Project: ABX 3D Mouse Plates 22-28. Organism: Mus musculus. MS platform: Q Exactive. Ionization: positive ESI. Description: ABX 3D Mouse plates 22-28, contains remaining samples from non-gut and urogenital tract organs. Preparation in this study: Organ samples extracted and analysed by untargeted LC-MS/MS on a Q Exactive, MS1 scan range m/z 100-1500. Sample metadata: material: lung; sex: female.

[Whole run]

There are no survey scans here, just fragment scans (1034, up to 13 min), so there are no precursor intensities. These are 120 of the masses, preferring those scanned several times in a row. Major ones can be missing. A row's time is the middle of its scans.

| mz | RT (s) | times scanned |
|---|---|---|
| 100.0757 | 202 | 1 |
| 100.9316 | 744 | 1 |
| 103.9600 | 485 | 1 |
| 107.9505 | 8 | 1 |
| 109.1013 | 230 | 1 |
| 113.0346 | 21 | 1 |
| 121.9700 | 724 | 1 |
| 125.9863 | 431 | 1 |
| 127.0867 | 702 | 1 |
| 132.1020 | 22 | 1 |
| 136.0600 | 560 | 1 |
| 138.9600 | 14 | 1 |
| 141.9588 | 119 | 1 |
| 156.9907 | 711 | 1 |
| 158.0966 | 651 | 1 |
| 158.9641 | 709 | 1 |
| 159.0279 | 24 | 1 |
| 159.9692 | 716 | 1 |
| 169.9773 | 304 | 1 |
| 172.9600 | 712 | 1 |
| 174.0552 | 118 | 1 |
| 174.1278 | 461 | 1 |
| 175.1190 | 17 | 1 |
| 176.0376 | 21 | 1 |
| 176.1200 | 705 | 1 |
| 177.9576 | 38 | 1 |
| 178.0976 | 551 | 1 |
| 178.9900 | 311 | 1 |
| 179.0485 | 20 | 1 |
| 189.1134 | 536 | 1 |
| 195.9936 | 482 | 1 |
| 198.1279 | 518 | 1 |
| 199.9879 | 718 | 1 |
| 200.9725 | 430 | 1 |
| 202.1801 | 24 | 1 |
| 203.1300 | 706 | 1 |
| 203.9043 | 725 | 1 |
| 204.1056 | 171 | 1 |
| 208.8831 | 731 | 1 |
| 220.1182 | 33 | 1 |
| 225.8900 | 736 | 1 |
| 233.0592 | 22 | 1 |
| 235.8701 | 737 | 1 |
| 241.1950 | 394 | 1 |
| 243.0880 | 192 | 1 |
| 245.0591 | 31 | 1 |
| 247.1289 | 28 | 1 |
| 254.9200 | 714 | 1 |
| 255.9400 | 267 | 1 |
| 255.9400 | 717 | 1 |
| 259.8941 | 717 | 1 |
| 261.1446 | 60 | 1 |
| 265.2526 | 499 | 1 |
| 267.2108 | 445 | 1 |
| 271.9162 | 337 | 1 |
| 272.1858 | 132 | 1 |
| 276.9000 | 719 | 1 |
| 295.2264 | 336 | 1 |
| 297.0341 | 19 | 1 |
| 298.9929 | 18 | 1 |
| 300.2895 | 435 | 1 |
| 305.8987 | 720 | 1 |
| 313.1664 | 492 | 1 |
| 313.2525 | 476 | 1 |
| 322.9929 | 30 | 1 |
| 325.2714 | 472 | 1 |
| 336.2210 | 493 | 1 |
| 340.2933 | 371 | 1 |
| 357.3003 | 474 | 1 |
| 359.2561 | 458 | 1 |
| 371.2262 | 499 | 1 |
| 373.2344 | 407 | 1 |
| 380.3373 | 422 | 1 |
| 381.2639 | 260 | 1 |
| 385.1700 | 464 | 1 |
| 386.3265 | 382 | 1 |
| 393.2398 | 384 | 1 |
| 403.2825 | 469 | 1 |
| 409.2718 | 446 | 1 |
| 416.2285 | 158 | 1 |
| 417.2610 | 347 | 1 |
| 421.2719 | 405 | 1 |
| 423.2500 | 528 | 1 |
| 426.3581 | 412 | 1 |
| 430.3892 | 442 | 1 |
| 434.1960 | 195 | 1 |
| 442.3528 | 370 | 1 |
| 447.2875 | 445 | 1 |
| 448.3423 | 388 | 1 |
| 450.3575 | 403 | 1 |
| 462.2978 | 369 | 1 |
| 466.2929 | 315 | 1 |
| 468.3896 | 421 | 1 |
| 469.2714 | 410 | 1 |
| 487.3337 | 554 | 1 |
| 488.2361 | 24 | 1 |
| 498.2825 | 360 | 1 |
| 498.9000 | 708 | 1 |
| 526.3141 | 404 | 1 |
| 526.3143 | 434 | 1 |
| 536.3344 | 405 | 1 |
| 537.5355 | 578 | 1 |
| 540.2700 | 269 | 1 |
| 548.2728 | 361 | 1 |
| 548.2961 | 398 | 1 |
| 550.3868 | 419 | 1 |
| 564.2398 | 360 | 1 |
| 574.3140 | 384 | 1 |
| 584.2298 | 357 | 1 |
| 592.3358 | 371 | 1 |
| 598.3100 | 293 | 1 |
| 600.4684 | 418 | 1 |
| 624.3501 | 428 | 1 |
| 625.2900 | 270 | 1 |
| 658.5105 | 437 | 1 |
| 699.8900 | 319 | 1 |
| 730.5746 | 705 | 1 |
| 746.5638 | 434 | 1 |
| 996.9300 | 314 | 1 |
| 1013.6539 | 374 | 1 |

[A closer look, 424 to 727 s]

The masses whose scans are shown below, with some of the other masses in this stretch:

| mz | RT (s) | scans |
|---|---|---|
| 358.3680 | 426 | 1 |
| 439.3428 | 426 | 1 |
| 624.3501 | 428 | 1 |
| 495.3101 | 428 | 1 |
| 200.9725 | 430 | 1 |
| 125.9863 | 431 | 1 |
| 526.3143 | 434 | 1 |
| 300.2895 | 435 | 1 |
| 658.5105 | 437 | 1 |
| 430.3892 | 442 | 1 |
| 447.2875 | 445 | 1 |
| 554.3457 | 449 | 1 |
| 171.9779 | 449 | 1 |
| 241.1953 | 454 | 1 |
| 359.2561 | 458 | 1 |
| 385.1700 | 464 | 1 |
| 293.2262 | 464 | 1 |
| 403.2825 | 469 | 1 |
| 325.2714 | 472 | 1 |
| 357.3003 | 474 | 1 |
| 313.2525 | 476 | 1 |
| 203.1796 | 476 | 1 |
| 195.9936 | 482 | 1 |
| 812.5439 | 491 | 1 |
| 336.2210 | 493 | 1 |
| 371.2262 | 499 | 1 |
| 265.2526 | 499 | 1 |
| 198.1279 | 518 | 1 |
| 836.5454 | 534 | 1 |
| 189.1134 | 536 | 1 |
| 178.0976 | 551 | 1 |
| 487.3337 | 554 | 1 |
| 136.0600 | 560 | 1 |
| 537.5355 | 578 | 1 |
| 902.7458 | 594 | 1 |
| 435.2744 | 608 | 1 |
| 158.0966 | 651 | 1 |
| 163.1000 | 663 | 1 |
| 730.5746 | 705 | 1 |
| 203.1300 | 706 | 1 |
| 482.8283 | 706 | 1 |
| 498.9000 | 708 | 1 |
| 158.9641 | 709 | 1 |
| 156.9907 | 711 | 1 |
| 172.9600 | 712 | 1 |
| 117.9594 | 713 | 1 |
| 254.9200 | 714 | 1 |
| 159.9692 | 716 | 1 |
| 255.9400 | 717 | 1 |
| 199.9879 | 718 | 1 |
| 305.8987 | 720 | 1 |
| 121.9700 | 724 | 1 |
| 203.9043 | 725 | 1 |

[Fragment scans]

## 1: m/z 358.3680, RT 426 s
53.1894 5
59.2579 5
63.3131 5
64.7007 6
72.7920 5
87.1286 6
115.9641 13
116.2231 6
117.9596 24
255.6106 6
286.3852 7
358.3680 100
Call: Composition C22H48NO2+; not identified further. A better scan would help confirm this.

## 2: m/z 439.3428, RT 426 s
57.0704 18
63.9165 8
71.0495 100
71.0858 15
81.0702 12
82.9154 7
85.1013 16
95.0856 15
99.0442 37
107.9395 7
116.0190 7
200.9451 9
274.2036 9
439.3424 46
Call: Composition C26H47O5+; not identified further. Confidence 0.97.
Annotated peaks:
m/z 57.0704 C4H9+
m/z 71.0495 C4H7O+
m/z 71.0858 C5H11+
m/z 81.0702 C6H9+
m/z 85.1013 C6H13+
m/z 95.0856 C7H11+
m/z 99.0442 C5H7O2+
m/z 439.3424 C26H47O5+ precursor

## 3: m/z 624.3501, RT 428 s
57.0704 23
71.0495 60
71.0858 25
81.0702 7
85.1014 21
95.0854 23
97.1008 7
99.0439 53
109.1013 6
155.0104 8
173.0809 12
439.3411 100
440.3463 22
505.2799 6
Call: Composition C29H55NO11P+; not identified further. Confidence 0.98. Likely class: Glycerophospholipids.
Annotated peaks:
m/z 57.0704 C4H9+
m/z 71.0495 C4H7O+
m/z 71.0858 C5H11+
m/z 81.0702 C6H9+
m/z 85.1014 C6H13+
m/z 95.0854 C7H11+
m/z 97.1008 C7H13+
m/z 99.0439 C5H7O2+
m/z 109.1013 C8H13+
m/z 155.0104 C3H8O5P+
m/z 173.0809 C8H13O4+
m/z 439.3411 C26H47O5+ (loss of C3H8NO6P)
m/z 505.2799 C28H41O8+

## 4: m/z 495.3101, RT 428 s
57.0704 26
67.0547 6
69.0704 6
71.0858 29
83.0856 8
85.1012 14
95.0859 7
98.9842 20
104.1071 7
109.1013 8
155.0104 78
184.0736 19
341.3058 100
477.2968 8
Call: Composition C24H48O8P+; not identified further. Confidence 0.93. Likely class: Glycerophospholipids.
Annotated peaks:
m/z 57.0704 C4H9+
m/z 67.0547 C5H7+
m/z 69.0704 C5H9+
m/z 71.0858 C5H11+
m/z 83.0856 C6H11+
m/z 85.1012 C6H13+
m/z 95.0859 C7H11+
m/z 98.9842 H4O4P+
m/z 109.1013 C8H13+
m/z 155.0104 C3H8O5P+
m/z 341.3058 C21H41O3+ (loss of C3H7O5P)
m/z 477.2968 C24H46O7P+ (loss of H2O)

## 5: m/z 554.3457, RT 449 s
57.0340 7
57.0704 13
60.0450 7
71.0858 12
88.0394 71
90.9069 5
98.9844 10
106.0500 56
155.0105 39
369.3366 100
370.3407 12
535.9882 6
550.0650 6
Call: Lipid LPS 20:0 (C26H52NO9P, [M+H]+); chains and positions are not fixed. Confidence 0.93.
Annotated peaks:
m/z 57.0340 C3H5O+
m/z 57.0704 C4H9+
m/z 60.0450 C2H6NO+
m/z 71.0858 C5H11+
m/z 88.0394 C3H6NO2+
m/z 98.9844 H4O4P+
m/z 106.0500 C3H8NO3+
m/z 155.0105 C3H8O5P+
m/z 369.3366 C23H45O3+ (loss of C3H8NO6P)

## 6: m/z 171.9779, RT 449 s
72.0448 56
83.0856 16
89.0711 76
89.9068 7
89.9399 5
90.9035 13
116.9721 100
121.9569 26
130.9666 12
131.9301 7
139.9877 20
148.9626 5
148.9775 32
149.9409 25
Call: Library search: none. No formula scored well.

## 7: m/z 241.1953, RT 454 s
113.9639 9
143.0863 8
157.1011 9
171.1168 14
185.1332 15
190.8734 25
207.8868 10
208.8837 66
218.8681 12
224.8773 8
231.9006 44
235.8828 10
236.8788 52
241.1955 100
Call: Tentative composition C18H25+. A better scan would help confirm this. Some main peaks are unassigned, so the spectrum may be mixed.

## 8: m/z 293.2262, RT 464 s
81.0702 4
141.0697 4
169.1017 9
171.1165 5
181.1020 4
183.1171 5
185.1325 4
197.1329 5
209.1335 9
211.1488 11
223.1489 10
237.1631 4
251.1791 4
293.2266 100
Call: Composition C22H29+; not identified further. Another ion of the same compound would help confirm this. Confidence 0.90.
Annotated peaks:
m/z 81.0702 C6H9+
m/z 141.0697 C11H9+ (loss of C11H20)
m/z 169.1017 C13H13+ (loss of C9H16)
m/z 171.1165 C13H15+ (loss of C9H14)
m/z 181.1020 C14H13+ (loss of C8H16)
m/z 183.1171 C14H15+ (loss of C8H14)
m/z 185.1325 C14H17+ (loss of C8H12)
m/z 197.1329 C15H17+ (loss of C7H12)
m/z 209.1335 C16H17+ (loss of C6H12)
m/z 211.1488 C16H19+ (loss of C6H10)
m/z 223.1489 C17H19+ (loss of C5H10)
m/z 237.1631 C18H21+ (loss of C4H8)
m/z 251.1791 C19H23+ (loss of C3H6)
m/z 293.2266 C22H29+ precursor

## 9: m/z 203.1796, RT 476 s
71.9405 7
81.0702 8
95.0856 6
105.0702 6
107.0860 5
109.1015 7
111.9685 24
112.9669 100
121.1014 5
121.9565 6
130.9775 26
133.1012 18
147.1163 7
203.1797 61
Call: Composition C15H23+; not identified further. A better scan would help confirm this. Some main peaks are unassigned, so the spectrum may be mixed.

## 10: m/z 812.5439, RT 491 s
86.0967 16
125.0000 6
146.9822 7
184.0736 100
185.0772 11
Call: Composition C44H79NO10P+; not identified further. Confidence 0.97. Likely class: Glycerophospholipids.
Annotated peaks:
m/z 86.0967 C5H12N+
m/z 125.0000 C2H6O4P+
m/z 184.0736 C5H15NO4P+

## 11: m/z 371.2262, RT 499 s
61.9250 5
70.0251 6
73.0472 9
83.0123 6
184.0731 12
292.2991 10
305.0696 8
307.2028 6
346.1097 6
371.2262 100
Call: Likely siloxane background ion. A better scan would help confirm this. Confidence 0.93.

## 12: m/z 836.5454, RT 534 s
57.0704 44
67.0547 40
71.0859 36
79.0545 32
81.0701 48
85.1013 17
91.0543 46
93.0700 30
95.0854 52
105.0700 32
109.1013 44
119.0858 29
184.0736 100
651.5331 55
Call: Level 3: PS 40:6 | C46H78NO10P | [M+H]+. Only the total of carbons and double bonds is known.
Annotated peaks:
m/z 57.0704 C4H9+
m/z 67.0547 C5H7+
m/z 71.0859 C5H11+
m/z 79.0545 C6H7+
m/z 81.0701 C6H9+
m/z 85.1013 C6H13+
m/z 91.0543 C7H7+
m/z 93.0700 C7H9+
m/z 95.0854 C7H11+
m/z 105.0700 C8H9+
m/z 109.1013 C8H13+
m/z 119.0858 C9H11+

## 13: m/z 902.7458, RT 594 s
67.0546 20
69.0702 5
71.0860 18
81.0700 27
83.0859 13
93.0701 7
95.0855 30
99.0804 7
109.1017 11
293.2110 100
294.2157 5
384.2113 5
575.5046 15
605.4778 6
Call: Tentative composition C55H100NO8+.
Annotated peaks:
m/z 67.0546 C5H7+
m/z 69.0702 C5H9+
m/z 71.0860 C5H11+
m/z 81.0700 C6H9+
m/z 83.0859 C6H11+
m/z 93.0701 C7H9+
m/z 95.0855 C7H11+
m/z 99.0804 C6H11O+
m/z 109.1017 C8H13+
m/z 293.2110 C18H29O3+
m/z 575.5046 C37H67O4+
m/z 605.4778 C37H65O6+

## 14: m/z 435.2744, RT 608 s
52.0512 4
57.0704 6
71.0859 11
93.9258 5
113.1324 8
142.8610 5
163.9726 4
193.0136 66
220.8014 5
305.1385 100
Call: Likely formula C25H38O6 ([M+H]+, ion C25H39O6+). Confidence 0.97. Likely class: Benzene and substituted derivatives.
Candidates for C25H38O6 [M+H]+, with the chance of each:
2,5-bis(2-ethylhexoxycarbonyl)benzoic acid, CCCCC(CC)COC(=O)c1ccc(C(=O)OCC(CC)CCCC)c(C(=O)O)c1 (0.10)
2,4-Di-(2-ethylhexyl) trimellitate, CCCCC(CC)COC(=O)c1ccc(C(=O)O)c(C(=O)OCC(CC)CCCC)c1 (0.06)
3,4-bis(2-ethylhexoxycarbonyl)benzoic acid, CCCCC(CC)COC(=O)c1ccc(C(=O)O)cc1C(=O)OCC(CC)CCCC (0.06)
2,5-bis(octoxycarbonyl)benzoic acid, CCCCCCCCOC(=O)c1ccc(C(=O)OCCCCCCCC)c(C(=O)O)c1 (0.04)
something else (0.74)
Annotated peaks:
m/z 57.0704 C4H9+
m/z 71.0859 C5H11+
m/z 113.1324 C8H17+
m/z 193.0136 C9H5O5+
m/z 305.1385 C17H21O5+ (loss of C8H18O)

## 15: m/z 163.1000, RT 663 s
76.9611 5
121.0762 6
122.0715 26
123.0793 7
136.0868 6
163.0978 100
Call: Composition C8H11N4+; not identified further. Confidence 0.92.
Annotated peaks:
m/z 121.0762 C7H9N2+ (loss of CH2N2)
m/z 122.0715 C6H8N3+ (loss of C2H3N)
m/z 123.0793 C6H9N3+•
m/z 136.0868 C7H10N3+ (loss of HCN)
m/z 163.0978 C8H11N4+ precursor

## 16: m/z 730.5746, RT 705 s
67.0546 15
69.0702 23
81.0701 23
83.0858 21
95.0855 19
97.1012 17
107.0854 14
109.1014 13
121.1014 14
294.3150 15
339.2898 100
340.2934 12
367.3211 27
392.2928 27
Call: Composition C41H81NO7P+; not identified further. Confidence 1.00. Likely class: Glycerophospholipids.
Annotated peaks:
m/z 67.0546 C5H7+
m/z 69.0702 C5H9+
m/z 81.0701 C6H9+
m/z 83.0858 C6H11+
m/z 95.0855 C7H11+
m/z 97.1012 C7H13+
m/z 107.0854 C8H11+
m/z 109.1014 C8H13+
m/z 121.1014 C9H13+
m/z 294.3150 C20H40N+
m/z 339.2898 C21H39O3+
m/z 367.3211 C23H43O3+
m/z 392.2928 C20H43NO4P+

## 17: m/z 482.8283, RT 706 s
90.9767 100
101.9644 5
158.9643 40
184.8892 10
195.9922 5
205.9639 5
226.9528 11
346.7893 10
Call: Likely inorganic or metal-containing ion. Confidence 0.65.

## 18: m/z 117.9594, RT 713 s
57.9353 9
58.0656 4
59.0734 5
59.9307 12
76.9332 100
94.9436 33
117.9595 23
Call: Likely inorganic or metal-containing ion. Confidence 0.80.

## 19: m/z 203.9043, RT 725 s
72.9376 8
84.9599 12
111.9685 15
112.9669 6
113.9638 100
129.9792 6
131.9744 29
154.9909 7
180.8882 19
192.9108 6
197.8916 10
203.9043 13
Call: Likely inorganic or metal-containing ion. Confidence 0.80.

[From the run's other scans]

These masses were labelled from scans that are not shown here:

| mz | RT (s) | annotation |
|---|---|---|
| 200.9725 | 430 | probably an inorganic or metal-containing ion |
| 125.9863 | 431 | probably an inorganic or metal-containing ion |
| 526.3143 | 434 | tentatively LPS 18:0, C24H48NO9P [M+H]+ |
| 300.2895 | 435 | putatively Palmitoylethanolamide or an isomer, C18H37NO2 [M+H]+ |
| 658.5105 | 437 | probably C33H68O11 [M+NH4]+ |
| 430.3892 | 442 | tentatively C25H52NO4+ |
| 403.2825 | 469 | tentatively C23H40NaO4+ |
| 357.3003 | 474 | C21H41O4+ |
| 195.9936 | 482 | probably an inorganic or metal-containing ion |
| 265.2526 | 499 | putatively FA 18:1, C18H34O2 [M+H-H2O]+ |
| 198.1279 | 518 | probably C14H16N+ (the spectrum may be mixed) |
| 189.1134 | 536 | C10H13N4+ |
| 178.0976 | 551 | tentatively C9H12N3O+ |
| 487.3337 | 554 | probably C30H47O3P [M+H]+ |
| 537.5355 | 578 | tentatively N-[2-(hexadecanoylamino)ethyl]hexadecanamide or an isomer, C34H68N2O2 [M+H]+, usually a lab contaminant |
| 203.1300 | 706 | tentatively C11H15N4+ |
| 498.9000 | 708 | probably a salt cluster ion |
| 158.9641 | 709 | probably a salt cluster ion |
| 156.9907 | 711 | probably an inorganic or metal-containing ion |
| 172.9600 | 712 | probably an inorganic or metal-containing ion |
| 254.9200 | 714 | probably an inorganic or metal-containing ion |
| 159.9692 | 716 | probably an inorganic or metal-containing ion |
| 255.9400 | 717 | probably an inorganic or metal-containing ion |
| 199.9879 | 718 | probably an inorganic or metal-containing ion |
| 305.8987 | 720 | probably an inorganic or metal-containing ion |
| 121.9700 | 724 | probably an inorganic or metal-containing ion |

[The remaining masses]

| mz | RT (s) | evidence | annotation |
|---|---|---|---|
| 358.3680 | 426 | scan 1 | probably C22H48NO2+ |
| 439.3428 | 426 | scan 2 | C26H47O5+ |
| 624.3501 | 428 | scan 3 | C29H55NO11P+ |
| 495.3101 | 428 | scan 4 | C24H48O8P+ |
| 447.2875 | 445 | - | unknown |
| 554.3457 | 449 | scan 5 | LPS 20:0, C26H52NO9P [M+H]+ |
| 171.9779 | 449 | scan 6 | unknown |
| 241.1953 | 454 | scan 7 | tentatively C18H25+ (the spectrum may be mixed) |
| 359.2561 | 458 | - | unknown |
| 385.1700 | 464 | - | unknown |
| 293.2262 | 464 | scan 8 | probably C22H29+ |
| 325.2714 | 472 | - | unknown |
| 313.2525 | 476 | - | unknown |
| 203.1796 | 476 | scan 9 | probably C15H23+ (the spectrum may be mixed) |
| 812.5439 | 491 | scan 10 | C44H79NO10P+ |
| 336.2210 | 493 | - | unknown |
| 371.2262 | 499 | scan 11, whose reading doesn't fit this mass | unknown |
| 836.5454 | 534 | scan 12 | PS 40:6, C46H78NO10P [M+H]+ |
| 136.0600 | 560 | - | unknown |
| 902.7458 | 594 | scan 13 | tentatively C55H100NO8+ |
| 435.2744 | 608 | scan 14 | probably C25H38O6 [M+H]+ |
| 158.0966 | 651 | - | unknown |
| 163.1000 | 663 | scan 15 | C8H11N4+ |
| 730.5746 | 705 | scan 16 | C41H81NO7P+ |
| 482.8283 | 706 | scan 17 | probably an inorganic or metal-containing ion |
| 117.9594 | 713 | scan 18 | probably an inorganic or metal-containing ion |
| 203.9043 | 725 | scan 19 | probably an inorganic or metal-containing ion |